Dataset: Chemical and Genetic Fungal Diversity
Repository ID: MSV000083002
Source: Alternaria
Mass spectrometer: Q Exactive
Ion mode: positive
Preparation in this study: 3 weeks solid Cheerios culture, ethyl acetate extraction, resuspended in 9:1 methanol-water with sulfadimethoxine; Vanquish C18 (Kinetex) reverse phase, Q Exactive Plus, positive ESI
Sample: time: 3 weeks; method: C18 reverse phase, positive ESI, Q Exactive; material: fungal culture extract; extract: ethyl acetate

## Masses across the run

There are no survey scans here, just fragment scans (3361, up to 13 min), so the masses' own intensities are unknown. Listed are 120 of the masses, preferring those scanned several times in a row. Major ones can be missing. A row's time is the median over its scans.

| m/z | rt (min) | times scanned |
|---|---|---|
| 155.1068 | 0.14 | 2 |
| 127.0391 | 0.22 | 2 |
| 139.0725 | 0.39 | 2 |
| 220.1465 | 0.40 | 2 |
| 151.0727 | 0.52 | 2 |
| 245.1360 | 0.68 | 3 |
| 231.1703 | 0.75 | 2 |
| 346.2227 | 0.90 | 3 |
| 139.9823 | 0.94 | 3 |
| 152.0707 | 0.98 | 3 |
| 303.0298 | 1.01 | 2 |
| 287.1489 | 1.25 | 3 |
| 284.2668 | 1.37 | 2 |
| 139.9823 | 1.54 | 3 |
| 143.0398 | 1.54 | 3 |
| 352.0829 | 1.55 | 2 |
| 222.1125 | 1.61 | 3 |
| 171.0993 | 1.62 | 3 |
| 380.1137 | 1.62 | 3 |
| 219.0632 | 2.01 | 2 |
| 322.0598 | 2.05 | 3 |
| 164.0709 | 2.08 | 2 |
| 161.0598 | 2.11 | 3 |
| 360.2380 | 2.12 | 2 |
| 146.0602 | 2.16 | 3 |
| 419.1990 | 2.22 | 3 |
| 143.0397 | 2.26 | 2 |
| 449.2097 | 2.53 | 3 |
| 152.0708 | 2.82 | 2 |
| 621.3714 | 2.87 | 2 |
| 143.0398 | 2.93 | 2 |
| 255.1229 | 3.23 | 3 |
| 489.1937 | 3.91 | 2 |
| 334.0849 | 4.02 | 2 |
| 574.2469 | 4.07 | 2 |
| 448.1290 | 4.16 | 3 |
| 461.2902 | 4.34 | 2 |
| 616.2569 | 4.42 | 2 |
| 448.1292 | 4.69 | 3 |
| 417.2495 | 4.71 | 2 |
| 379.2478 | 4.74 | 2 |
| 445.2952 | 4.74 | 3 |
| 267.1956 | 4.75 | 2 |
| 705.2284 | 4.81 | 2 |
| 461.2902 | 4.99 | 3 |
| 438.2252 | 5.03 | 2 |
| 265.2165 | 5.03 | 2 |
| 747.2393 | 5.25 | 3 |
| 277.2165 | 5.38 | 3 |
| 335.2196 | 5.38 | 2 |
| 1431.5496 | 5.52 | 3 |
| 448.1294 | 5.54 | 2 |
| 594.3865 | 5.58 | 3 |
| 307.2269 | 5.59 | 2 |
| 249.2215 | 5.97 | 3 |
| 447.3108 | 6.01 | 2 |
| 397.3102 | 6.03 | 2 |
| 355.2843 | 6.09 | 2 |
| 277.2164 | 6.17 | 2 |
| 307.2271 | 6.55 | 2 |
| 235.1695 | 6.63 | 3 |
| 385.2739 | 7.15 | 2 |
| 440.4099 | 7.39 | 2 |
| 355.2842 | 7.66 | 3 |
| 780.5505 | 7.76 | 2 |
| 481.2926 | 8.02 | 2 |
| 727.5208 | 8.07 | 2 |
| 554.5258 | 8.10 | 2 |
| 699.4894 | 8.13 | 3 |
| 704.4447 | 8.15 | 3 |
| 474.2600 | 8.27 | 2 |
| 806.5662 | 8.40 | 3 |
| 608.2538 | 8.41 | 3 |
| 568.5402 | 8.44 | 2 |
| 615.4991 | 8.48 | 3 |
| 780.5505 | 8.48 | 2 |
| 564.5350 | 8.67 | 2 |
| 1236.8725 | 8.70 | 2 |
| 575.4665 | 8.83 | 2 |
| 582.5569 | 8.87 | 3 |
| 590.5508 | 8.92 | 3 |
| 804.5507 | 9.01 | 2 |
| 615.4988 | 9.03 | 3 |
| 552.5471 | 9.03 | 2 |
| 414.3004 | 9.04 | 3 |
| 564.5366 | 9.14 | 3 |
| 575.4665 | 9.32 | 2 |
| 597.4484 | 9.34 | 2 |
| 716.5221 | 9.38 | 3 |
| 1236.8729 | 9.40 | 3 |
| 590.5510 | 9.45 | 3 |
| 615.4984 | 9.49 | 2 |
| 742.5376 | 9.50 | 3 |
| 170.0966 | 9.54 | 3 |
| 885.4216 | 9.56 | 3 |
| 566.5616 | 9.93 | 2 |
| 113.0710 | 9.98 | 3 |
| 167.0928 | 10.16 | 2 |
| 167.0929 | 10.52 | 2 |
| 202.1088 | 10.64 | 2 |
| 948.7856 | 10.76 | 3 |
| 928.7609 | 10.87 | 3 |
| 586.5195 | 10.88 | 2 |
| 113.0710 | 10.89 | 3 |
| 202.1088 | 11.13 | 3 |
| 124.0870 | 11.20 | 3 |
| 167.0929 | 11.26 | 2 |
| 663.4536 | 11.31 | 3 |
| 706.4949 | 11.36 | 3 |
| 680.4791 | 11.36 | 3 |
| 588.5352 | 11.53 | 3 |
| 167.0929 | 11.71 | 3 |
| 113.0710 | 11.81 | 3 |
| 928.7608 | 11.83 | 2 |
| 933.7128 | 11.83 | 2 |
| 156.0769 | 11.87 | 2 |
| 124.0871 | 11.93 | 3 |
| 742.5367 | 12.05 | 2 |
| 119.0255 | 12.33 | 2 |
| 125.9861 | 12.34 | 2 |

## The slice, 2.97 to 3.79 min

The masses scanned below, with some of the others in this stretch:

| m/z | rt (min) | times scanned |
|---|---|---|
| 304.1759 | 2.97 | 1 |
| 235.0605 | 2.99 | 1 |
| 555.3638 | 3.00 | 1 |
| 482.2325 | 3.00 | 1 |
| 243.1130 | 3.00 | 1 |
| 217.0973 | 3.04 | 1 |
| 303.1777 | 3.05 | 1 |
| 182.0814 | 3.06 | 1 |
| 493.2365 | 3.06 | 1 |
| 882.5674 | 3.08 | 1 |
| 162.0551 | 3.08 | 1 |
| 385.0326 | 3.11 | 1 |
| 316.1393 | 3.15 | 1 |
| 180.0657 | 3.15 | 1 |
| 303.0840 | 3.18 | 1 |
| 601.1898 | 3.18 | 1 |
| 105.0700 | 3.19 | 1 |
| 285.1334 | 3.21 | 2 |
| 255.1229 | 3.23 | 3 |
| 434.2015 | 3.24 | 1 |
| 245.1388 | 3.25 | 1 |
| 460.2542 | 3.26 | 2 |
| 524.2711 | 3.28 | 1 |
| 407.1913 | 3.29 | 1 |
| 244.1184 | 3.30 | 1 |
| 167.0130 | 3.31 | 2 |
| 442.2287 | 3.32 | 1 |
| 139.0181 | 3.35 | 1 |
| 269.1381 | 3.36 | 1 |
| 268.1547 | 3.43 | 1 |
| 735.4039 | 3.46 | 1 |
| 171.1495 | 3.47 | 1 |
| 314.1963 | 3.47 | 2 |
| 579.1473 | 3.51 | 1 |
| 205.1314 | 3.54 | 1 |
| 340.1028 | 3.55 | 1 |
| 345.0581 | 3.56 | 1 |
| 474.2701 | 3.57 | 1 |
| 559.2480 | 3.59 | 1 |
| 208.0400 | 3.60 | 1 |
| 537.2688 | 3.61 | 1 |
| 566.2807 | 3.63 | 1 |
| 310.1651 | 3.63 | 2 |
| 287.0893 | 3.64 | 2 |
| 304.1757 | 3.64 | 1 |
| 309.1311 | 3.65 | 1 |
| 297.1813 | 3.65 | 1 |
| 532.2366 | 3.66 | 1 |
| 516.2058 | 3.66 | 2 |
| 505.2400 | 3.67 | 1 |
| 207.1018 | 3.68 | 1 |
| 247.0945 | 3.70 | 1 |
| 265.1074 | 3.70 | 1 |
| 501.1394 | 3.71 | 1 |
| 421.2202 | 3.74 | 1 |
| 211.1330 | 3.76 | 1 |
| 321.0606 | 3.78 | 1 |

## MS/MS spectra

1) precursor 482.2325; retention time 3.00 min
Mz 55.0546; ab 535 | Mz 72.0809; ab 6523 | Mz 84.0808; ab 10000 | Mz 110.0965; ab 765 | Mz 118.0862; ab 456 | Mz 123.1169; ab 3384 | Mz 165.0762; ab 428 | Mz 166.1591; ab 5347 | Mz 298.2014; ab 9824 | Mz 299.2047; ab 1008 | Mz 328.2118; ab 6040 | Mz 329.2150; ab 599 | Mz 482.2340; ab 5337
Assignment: Small ions: 166.1591 C11H20N+, 123.1169 C9H15+, 110.0965 C7H12N+, 84.0808 C5H10N+, 72.0809 C4H10N+, 55.0546 C4H7+. Commonly read as 84.0808 (lysine or pipecolate immonium), though other structures fit. Candidate ion formulas, none certain: C23H36N3O6S+ 0.42. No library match.

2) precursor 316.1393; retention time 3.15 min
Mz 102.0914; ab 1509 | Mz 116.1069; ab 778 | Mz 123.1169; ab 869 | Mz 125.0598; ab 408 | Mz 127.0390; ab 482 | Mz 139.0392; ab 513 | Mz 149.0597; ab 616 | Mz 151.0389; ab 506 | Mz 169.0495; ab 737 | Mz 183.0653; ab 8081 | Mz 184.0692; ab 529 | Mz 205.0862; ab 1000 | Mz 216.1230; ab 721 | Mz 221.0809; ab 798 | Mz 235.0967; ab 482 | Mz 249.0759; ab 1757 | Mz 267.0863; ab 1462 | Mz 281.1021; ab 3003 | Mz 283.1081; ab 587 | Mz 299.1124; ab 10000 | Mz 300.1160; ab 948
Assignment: Ion formula C14H22NO7+; adduct and structure open.
Peaks:
- 299.1124: C14H19O7+ (NH3 lost)
- 281.1021: C14H17O6+ (H2O + NH3 lost)
- 267.0863: C13H15O6+
- 249.0759: C13H13O5+
- 235.0967: C13H15O4+
- 221.0809: C12H13O4+
- 216.1230: C10H18NO4+ (C4H4O3 lost)
- 205.0862: C12H13O3+
- 183.0653: C9H11O4+ (C5H11NO3 lost)
- 169.0495: C8H9O4+ (C6H13NO3 lost)
- 151.0389: C8H7O3+ (C6H15NO4 lost)
- 149.0597: C9H9O2+ (C5H13NO5 lost)
- 139.0392: C7H7O3+ (C7H15NO4 lost)
- 127.0390: C6H7O3+ (C8H15NO4 lost)
- 125.0598: C7H9O2+ (C7H13NO5 lost)
- 123.1169: C9H15+ (C5H7NO7 lost)

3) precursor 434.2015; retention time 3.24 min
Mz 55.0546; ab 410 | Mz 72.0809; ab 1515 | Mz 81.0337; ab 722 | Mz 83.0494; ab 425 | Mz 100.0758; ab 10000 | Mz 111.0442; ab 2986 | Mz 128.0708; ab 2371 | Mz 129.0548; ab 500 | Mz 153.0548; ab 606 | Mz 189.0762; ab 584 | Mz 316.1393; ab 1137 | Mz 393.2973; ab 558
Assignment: Candidate ion formulas, none certain: C19H32NO10+ 0.57. If C19H32NO10+: assigned product ions: 316.1393 C14H22NO7+, 189.0762 C8H13O5+, 153.0548 C8H9O3+, 129.0548 C6H9O3+, 111.0442 C6H7O2+, 83.0494 C5H7O+, 81.0337 C5H5O+, 55.0546 C4H7+. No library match.

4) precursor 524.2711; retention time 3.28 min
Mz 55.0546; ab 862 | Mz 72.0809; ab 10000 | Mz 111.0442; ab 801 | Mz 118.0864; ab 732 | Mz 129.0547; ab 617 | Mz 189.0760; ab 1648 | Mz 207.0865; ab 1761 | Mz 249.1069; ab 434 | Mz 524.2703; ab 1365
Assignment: Small ions: 129.0547 C6H9O3+, 118.0864 C5H12NO2+, 111.0442 C6H7O2+, 72.0809 C4H10N+, 55.0546 C4H7+. No confident formula. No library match.

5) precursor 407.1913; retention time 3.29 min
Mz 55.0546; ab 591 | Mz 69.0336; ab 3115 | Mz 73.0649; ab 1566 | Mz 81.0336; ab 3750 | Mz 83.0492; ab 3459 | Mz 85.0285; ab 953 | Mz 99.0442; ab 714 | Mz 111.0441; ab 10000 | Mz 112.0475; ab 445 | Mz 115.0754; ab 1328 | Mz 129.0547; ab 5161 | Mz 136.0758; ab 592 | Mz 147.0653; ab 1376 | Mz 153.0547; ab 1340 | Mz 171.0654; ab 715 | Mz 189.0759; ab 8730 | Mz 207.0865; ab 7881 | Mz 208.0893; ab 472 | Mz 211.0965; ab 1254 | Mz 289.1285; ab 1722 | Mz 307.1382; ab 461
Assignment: Ion formula C18H31O10+; adduct and structure open.
Peaks:
- 307.1382: C13H23O8+ (C5H8O2 lost)
- 289.1285: C13H21O7+ (C5H10O3 lost)
- 211.0965: C11H15O4+ (C7H16O6 lost)
- 207.0865: C8H15O6+
- 189.0759: C8H13O5+
- 171.0654: C8H11O4+
- 153.0547: C8H9O3+
- 147.0653: C6H11O4+
- 129.0547: C6H9O3+
- 115.0754: C6H11O2+
- 111.0441: C6H7O2+
- 99.0442: C5H7O2+
- 85.0285: C4H5O2+
- 83.0492: C5H7O+
- 81.0336: C5H5O+
- 73.0649: C4H9O+
- 69.0336: C4H5O+
- 55.0546: C4H7+

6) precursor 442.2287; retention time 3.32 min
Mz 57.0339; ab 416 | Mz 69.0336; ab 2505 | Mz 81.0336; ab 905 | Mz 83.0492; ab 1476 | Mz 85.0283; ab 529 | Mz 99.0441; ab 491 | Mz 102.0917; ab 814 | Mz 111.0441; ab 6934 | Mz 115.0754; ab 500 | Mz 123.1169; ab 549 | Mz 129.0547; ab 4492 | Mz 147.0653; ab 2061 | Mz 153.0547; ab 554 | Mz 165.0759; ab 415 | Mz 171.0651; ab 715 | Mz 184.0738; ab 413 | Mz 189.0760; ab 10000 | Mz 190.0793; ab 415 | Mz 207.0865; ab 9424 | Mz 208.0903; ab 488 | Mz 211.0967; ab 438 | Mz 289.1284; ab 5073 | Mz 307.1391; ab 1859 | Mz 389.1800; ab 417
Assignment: C18H36NO11+; most likely C18H32O11 as [M+NH4]+. No structure assigned.
Peaks:
- 389.1800: C18H29O9+ (2 H2O + NH3 lost)
- 307.1391: C13H23O8+ (C5H13NO3 lost)
- 211.0967: C11H15O4+
- 207.0865: C8H15O6+
- 189.0760: C8H13O5+
- 171.0651: C8H11O4+
- 165.0759: C6H13O5+
- 153.0547: C8H9O3+
- 147.0653: C6H11O4+
- 129.0547: C6H9O3+
- 123.1169: C9H15+
- 115.0754: C6H11O2+
- 111.0441: C6H7O2+
- 99.0441: C5H7O2+
- 85.0283: C4H5O2+
- 83.0492: C5H7O+
- 81.0336: C5H5O+
- 69.0336: C4H5O+
- 57.0339: C3H5O+

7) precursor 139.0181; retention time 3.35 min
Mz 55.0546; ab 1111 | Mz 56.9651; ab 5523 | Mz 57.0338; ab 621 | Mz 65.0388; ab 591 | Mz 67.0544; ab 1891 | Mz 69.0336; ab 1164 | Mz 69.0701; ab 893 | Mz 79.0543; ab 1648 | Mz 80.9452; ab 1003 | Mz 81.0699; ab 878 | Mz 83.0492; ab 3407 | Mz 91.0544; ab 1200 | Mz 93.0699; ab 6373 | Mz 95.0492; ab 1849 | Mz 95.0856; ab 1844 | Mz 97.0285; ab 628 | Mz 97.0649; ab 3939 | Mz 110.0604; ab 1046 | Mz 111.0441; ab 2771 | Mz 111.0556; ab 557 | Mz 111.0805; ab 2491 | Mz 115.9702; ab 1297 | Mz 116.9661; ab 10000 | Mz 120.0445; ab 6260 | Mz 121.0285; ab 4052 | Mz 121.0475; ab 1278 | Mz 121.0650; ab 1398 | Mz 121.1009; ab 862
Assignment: Small ions: 65.0388 C5H5+. No confident formula. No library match.

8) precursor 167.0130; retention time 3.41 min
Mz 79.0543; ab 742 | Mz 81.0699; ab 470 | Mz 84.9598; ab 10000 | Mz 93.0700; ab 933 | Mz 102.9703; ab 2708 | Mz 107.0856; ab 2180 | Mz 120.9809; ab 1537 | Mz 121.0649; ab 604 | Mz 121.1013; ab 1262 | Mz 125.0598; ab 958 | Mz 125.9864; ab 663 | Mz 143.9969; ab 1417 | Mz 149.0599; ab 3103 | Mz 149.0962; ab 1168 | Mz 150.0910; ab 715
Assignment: Likely calcium adduct ion: CaC5H7N2O2+.

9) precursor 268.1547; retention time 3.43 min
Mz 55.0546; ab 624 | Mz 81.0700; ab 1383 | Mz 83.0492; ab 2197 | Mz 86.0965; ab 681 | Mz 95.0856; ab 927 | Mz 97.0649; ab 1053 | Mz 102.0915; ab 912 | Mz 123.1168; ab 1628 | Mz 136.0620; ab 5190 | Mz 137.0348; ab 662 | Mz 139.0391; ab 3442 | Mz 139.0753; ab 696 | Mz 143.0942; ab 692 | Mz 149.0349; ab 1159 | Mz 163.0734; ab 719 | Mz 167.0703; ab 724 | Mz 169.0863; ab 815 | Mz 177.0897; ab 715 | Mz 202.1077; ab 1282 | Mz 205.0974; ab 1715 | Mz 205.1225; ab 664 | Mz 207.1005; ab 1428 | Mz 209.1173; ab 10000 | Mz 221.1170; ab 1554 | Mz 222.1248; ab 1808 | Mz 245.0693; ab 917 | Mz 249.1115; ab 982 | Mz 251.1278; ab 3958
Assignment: C14H22NO4+; most likely C14H18O4 as [M+NH4]+. No structure assigned.
Peaks:
- 251.1278: C14H19O4+ (NH3 lost)
- 222.1248: C13H18O3+•
- 221.1170: C13H17O3+ (CH5NO lost)
- 209.1173: C12H17O3+ (C2H5NO lost)
- 205.1225: C13H17O2+ (CH5NO2 lost)
- 202.1077: C9H16NO4+ (C5H6 lost)
- 169.0863: C9H13O3+ (C5H9NO lost)
- 167.0703: C9H11O3+ (C5H11NO lost)
- 139.0753: C8H11O2+ (C6H11NO2 lost)
- 139.0391: C7H7O3+ (C7H15NO lost)
- 123.1168: C9H15+ (C5H7NO4 lost)
- 97.0649: C6H9O+ (C8H13NO3 lost)
- 95.0856: C7H11+ (C7H11NO4 lost)
- 83.0492: C5H7O+ (C9H15NO3 lost)
- 81.0700: C6H9+ (C8H13NO4 lost)
- 55.0546: C4H7+

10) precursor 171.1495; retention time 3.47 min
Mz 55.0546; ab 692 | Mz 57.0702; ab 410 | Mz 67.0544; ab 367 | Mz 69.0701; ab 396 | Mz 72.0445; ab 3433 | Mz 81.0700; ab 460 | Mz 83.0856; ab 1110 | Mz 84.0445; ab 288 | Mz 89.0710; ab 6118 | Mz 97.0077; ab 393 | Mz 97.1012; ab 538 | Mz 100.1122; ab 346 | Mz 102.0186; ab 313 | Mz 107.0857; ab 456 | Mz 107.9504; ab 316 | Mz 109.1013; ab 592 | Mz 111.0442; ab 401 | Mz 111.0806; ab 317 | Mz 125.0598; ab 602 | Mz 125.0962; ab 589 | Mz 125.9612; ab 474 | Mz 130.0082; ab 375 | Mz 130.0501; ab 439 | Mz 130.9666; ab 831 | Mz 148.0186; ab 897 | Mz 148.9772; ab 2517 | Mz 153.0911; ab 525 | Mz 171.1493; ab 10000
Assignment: [M+H]+ of C9H18N2O; best candidate, uncertain: 3-Cyclohexyl-1,1-dimethylurea, CN(C)C(=O)NC1CCCCC1.
Possible structures for C9H18N2O [M+H]+ (probability):
- 3-Cyclohexyl-1,1-dimethylurea, CN(C)C(=O)NC1CCCCC1, p=0.51
- none of these, p=0.49
Peaks:
- 171.1493: C9H19N2O+ (precursor)
- 125.0962: C8H13O+ (CH6N2 lost)
- 111.0806: C7H11O+ (C2H8N2 lost)
- 109.1013: C8H13+ (CH6N2O lost)
- 107.0857: C8H11+
- 100.1122: C6H14N+ (C3H5NO lost)
- 97.1012: C7H13+ (C2H6N2O lost)
- 89.0710: C3H9N2O+ (C6H10 lost)
- 84.0445: C4H6NO+ (C5H13N lost)
- 83.0856: C6H11+ (C3H8N2O lost)
- 81.0700: C6H9+ (C3H10N2O lost)
- 72.0445: C3H6NO+ (C6H13N lost)
- 69.0701: C5H9+ (C4H10N2O lost)
- 67.0544: C5H7+ (C4H12N2O lost)
- 57.0702: C4H9+ (C5H10N2O lost)
- 55.0546: C4H7+ (C5H12N2O lost)

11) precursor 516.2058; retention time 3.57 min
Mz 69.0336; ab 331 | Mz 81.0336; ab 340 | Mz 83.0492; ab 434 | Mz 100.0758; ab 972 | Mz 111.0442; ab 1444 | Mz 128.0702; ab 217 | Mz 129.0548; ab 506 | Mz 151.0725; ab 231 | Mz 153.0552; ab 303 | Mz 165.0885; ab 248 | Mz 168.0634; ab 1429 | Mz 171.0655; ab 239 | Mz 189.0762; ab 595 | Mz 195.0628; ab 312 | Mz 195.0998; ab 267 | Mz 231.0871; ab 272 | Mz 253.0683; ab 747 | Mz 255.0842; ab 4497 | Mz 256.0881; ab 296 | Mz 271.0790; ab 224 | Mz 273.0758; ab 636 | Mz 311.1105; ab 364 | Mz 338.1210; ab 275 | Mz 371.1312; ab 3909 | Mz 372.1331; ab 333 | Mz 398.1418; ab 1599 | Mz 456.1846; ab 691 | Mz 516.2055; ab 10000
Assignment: Precursor loses C2H4O2 to 456.1846. Small ions: 171.0655 C8H11O4+, 153.0552 C8H9O3+, 129.0548 C6H9O3+, 111.0442 C6H7O2+, 100.0758 C5H10NO+, 83.0492 C5H7O+, 81.0336 C5H5O+, 69.0336 C4H5O+. Candidate ion formulas, none certain: C27H34NO7S+ 0.27; C21H35NNaO12+ 0.15. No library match.

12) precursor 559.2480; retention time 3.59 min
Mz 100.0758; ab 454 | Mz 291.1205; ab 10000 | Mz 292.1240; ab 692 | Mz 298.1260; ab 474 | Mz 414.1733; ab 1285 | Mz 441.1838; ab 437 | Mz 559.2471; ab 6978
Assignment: Candidate ion formulas, none certain: C29H39N2O7S+ 0.12. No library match.

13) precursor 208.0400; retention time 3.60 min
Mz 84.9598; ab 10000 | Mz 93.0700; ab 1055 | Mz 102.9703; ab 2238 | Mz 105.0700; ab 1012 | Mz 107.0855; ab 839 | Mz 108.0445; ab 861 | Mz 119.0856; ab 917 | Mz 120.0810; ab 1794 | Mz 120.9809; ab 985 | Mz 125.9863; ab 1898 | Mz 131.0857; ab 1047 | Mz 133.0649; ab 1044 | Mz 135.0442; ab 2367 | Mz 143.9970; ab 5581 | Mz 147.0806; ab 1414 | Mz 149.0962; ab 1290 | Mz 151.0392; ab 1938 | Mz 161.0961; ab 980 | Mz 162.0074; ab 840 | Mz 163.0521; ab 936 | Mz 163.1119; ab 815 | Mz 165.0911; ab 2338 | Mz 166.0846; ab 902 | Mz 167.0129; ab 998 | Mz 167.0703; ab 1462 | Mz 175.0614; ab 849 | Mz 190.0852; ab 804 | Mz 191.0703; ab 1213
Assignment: No confident formula. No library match.

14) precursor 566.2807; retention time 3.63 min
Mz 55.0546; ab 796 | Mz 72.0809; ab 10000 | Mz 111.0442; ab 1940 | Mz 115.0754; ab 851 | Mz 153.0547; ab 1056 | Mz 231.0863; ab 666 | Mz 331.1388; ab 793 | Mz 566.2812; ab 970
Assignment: Candidate ion formulas, none certain: C25H44NO13+ 0.88. If C25H44NO13+: assigned ions: 331.1388 C15H23O8+, 231.0863 C10H15O6+, 153.0547 C8H9O3+, 115.0754 C6H11O2+, 111.0442 C6H7O2+, 55.0546 C4H7+. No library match.

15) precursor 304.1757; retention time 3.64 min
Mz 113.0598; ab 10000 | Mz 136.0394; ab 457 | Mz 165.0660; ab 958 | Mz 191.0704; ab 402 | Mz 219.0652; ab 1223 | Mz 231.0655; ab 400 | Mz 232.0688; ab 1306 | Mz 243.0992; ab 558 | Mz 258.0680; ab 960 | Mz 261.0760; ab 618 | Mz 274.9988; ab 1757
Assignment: [M+NH4]+ of C14H22O6; best candidate, uncertain: C=C(C)C(=O)OCCOCCOCCOC(=O)C(=C)C.
Possible structures for C14H22O6 [M+NH4]+ (probability):
- C=C(C)C(=O)OCCOCCOCCOC(=O)C(=C)C, p=0.63
- CC=CC(=O)OCCOCCOCCOC(=O)C=CC, p=0.03
- none of these, p=0.34
Peaks:
- 191.0704: C11H11O3+
- 113.0598: C6H9O2+ (C8H17NO4 lost)

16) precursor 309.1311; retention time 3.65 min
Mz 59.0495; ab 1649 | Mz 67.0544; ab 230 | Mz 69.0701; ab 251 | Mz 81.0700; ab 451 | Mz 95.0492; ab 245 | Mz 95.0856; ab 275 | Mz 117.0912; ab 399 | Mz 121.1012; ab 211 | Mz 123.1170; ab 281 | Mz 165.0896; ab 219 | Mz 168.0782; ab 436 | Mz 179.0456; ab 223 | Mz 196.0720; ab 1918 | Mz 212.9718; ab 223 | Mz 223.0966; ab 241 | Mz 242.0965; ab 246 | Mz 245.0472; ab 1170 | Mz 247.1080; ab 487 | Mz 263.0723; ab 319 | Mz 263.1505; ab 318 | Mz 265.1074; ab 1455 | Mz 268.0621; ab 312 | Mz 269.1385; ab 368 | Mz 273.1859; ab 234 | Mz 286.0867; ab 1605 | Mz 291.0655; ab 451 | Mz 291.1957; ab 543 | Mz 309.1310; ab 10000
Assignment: Ion formula C14H22NaO6+; adduct and structure open. Another ion of the same compound would help confirm this.

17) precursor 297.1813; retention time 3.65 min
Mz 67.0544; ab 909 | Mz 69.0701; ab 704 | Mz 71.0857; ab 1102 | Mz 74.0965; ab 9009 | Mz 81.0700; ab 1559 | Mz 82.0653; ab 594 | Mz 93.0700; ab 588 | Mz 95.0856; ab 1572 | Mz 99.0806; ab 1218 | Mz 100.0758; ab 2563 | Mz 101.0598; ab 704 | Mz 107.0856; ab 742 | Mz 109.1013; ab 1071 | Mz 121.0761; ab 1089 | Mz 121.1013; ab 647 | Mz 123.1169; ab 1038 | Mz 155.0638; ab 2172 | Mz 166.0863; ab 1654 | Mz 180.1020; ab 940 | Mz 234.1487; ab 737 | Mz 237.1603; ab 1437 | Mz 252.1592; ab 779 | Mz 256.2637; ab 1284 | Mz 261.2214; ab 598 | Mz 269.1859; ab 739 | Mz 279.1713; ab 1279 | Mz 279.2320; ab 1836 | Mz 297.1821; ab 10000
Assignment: Tentative composition C15H25N2O4+. Another ion of the same compound would help confirm this.
Peaks:
- 297.1821: C15H25N2O4+ (precursor)
- 279.1713: C15H23N2O3+ (H2O lost)
- 269.1859: C14H25N2O3+ (CO lost)
- 252.1592: C14H22NO3+ (CH3NO lost)
- 237.1603: C13H21N2O2+ (C2H4O2 lost)
- 234.1487: C14H20NO2+ (CH5NO2 lost)
- 180.1020: C10H14NO2+ (C5H11NO2 lost)
- 166.0863: C9H12NO2+ (C6H13NO2 lost)
- 123.1169: C9H15+ (C6H10N2O4 lost)
- 121.0761: C7H9N2+ (C8H16O4 lost)
- 109.1013: C8H13+ (C7H12N2O4 lost)
- 107.0856: C8H11+ (C7H14N2O4 lost)
- 101.0598: C5H9O2+ (C10H16N2O2 lost)
- 100.0758: C5H10NO+ (C10H15NO3 lost)
- 99.0806: C6H11O+ (C9H14N2O3 lost)
- 95.0856: C7H11+
- 93.0700: C7H9+
- 82.0653: C5H8N+
- 81.0700: C6H9+
- 74.0965: C4H12N+
- 71.0857: C5H11+
- 69.0701: C5H9+
- 67.0544: C5H7+

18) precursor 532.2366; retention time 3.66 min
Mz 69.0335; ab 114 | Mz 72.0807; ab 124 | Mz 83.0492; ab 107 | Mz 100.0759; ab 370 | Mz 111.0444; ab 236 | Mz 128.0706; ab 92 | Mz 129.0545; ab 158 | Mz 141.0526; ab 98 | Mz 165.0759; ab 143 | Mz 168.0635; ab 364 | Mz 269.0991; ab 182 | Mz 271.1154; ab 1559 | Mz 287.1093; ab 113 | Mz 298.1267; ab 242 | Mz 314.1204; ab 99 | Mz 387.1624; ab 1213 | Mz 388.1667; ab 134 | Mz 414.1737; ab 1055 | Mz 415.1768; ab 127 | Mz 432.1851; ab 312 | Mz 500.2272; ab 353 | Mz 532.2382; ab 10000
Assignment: Small ions: 165.0759 C6H13O5+, 129.0545 C6H9O3+, 128.0706 C6H10NO2+, 111.0444 C6H7O2+, 100.0759 C5H10NO+, 83.0492 C5H7O+, 72.0807 C4H10N+, 69.0335 C4H5O+. Candidate ion formulas, none certain: C28H38NO7S+ 0.42. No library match.

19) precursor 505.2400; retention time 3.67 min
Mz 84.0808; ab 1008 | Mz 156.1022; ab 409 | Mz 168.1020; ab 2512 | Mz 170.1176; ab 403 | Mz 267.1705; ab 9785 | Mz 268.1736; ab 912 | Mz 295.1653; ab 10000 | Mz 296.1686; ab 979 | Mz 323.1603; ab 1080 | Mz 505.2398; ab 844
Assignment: Candidate ion formulas, none certain: C23H41N2O6S2+ 0.75. The first would be C23H40N2O6S2 as [M+H]+. If C23H41N2O6S2+: assigned ions: 295.1653 C15H23N2O4+, 267.1705 C14H23N2O3+, 170.1176 C9H16NO2+, 168.1020 C9H14NO2+, 156.1022 C8H14NO2+, 84.0808 C5H10N+. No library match.

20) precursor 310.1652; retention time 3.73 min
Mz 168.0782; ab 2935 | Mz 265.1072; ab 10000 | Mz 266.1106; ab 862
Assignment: C16H24NO5+; most likely C16H20O5 as [M+NH4]+. No structure assigned.
Peaks:
- 265.1072: C14H17O5+ (C2H7N lost)
- 168.0782: C9H12O3+•

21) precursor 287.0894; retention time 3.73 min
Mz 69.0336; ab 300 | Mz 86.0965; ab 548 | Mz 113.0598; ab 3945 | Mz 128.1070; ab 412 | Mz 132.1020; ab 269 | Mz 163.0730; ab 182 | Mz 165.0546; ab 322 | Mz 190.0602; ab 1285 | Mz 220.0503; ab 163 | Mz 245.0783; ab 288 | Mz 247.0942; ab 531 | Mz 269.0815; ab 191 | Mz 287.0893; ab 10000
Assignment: Small ions: 132.1020 C6H14NO2+, 128.1070 C7H14NO+, 113.0598 C6H9O2+, 86.0965 C5H12N+, 69.0336 C4H5O+. No confident formula. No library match.

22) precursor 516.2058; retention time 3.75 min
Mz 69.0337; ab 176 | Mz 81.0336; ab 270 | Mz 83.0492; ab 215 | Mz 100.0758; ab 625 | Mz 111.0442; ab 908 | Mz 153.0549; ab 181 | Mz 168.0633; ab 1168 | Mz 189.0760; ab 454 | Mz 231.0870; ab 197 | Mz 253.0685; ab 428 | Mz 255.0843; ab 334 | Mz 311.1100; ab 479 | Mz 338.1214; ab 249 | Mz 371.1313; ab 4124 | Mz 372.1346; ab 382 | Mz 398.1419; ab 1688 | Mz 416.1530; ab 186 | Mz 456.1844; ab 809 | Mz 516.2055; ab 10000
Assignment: Precursor loses C2H4O2 to 456.1844. Candidate ion formulas, none certain: C27H34NO7S+ 0.69. If C27H34NO7S+: assigned ions: 456.1844 C25H30NO5S+, 416.1530 C22H26NO5S+, 398.1419 C22H24NO4S+, 371.1313 C21H23O4S+, 338.1214 C20H20NO2S+, 311.1100 C19H19O2S+, 255.0843 C16H15OS+, 253.0685 C16H13OS+, 231.0870 C10H15O6+, 189.0760 C8H13O5+, 153.0549 C8H9O3+, 111.0442 C6H7O2+, 100.0758 C5H10NO+, 83.0492 C5H7O+, 81.0336 C5H5O+, 69.0337 C4H5O+. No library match.

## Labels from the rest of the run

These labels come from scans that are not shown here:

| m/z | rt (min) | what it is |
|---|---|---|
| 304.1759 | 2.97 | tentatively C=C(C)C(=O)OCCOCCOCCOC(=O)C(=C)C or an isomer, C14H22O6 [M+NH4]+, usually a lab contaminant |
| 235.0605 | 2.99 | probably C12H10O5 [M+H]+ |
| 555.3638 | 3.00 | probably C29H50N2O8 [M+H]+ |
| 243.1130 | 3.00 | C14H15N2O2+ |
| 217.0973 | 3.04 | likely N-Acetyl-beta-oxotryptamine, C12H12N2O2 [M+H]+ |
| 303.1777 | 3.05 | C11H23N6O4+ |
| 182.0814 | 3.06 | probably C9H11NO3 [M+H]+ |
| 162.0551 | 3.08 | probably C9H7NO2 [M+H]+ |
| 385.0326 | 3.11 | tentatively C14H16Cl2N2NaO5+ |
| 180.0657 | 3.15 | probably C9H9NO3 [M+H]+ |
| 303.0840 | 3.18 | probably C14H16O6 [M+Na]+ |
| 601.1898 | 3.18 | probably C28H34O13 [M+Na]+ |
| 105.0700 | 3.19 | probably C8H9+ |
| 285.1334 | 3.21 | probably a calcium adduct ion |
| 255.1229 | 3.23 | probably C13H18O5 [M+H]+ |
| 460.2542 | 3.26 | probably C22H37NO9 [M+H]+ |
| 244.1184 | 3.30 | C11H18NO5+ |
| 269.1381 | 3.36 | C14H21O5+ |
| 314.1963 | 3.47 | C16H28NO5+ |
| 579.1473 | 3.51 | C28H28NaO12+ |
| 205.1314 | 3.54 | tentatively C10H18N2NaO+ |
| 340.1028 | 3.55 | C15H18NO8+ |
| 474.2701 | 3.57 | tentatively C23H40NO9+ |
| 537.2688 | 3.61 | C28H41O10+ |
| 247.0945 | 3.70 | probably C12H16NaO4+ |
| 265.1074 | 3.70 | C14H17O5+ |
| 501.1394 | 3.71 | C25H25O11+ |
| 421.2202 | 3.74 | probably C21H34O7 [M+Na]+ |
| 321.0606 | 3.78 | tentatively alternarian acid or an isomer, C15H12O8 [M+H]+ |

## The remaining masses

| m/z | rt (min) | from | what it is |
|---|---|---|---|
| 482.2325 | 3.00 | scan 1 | unknown |
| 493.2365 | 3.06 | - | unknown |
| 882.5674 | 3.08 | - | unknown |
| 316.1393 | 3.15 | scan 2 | C14H22NO7+ |
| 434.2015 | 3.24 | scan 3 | unknown |
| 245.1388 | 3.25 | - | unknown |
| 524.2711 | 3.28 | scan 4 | unknown |
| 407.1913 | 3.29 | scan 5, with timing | probably [M+H-H2O]+ of the molecule that gives 442.2287 (C18H32O11) |
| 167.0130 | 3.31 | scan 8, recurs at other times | probably a calcium adduct ion (perhaps background, or a peak's tail) |
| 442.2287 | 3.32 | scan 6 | probably C18H32O11 [M+NH4]+ |
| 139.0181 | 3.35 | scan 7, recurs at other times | unknown (perhaps background, or a peak's tail) |
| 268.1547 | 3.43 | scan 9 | probably C14H18O4 [M+NH4]+ |
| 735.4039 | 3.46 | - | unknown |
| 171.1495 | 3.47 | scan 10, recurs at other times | tentatively 3-Cyclohexyl-1,1-dimethylurea, C9H18N2O [M+H]+ (perhaps background, or a peak's tail) |
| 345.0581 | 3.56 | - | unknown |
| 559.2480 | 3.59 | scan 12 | unknown |
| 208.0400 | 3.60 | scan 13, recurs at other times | unknown (perhaps background, or a peak's tail) |
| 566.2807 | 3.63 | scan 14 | unknown |
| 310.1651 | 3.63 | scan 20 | probably C16H20O5 [M+NH4]+ |
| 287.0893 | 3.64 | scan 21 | unknown |
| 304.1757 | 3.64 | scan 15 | tentatively C=C(C)C(=O)OCCOCCOCCOC(=O)C(=C)C, C14H22O6 [M+NH4]+, usually a lab contaminant |
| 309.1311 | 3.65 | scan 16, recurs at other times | probably C14H22NaO6+ (perhaps background, or a peak's tail) |
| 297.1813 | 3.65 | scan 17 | tentatively C15H25N2O4+ |
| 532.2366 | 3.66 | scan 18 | unknown |
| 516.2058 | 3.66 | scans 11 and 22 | unknown |
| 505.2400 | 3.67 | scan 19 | unknown |
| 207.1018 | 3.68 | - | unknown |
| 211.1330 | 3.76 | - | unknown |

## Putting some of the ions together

- At 3.32 min, 2 masses probably come from one molecule, C18H32O11: 442.2287 [M+NH4]+ and 407.1913 [M+H-H2O]+.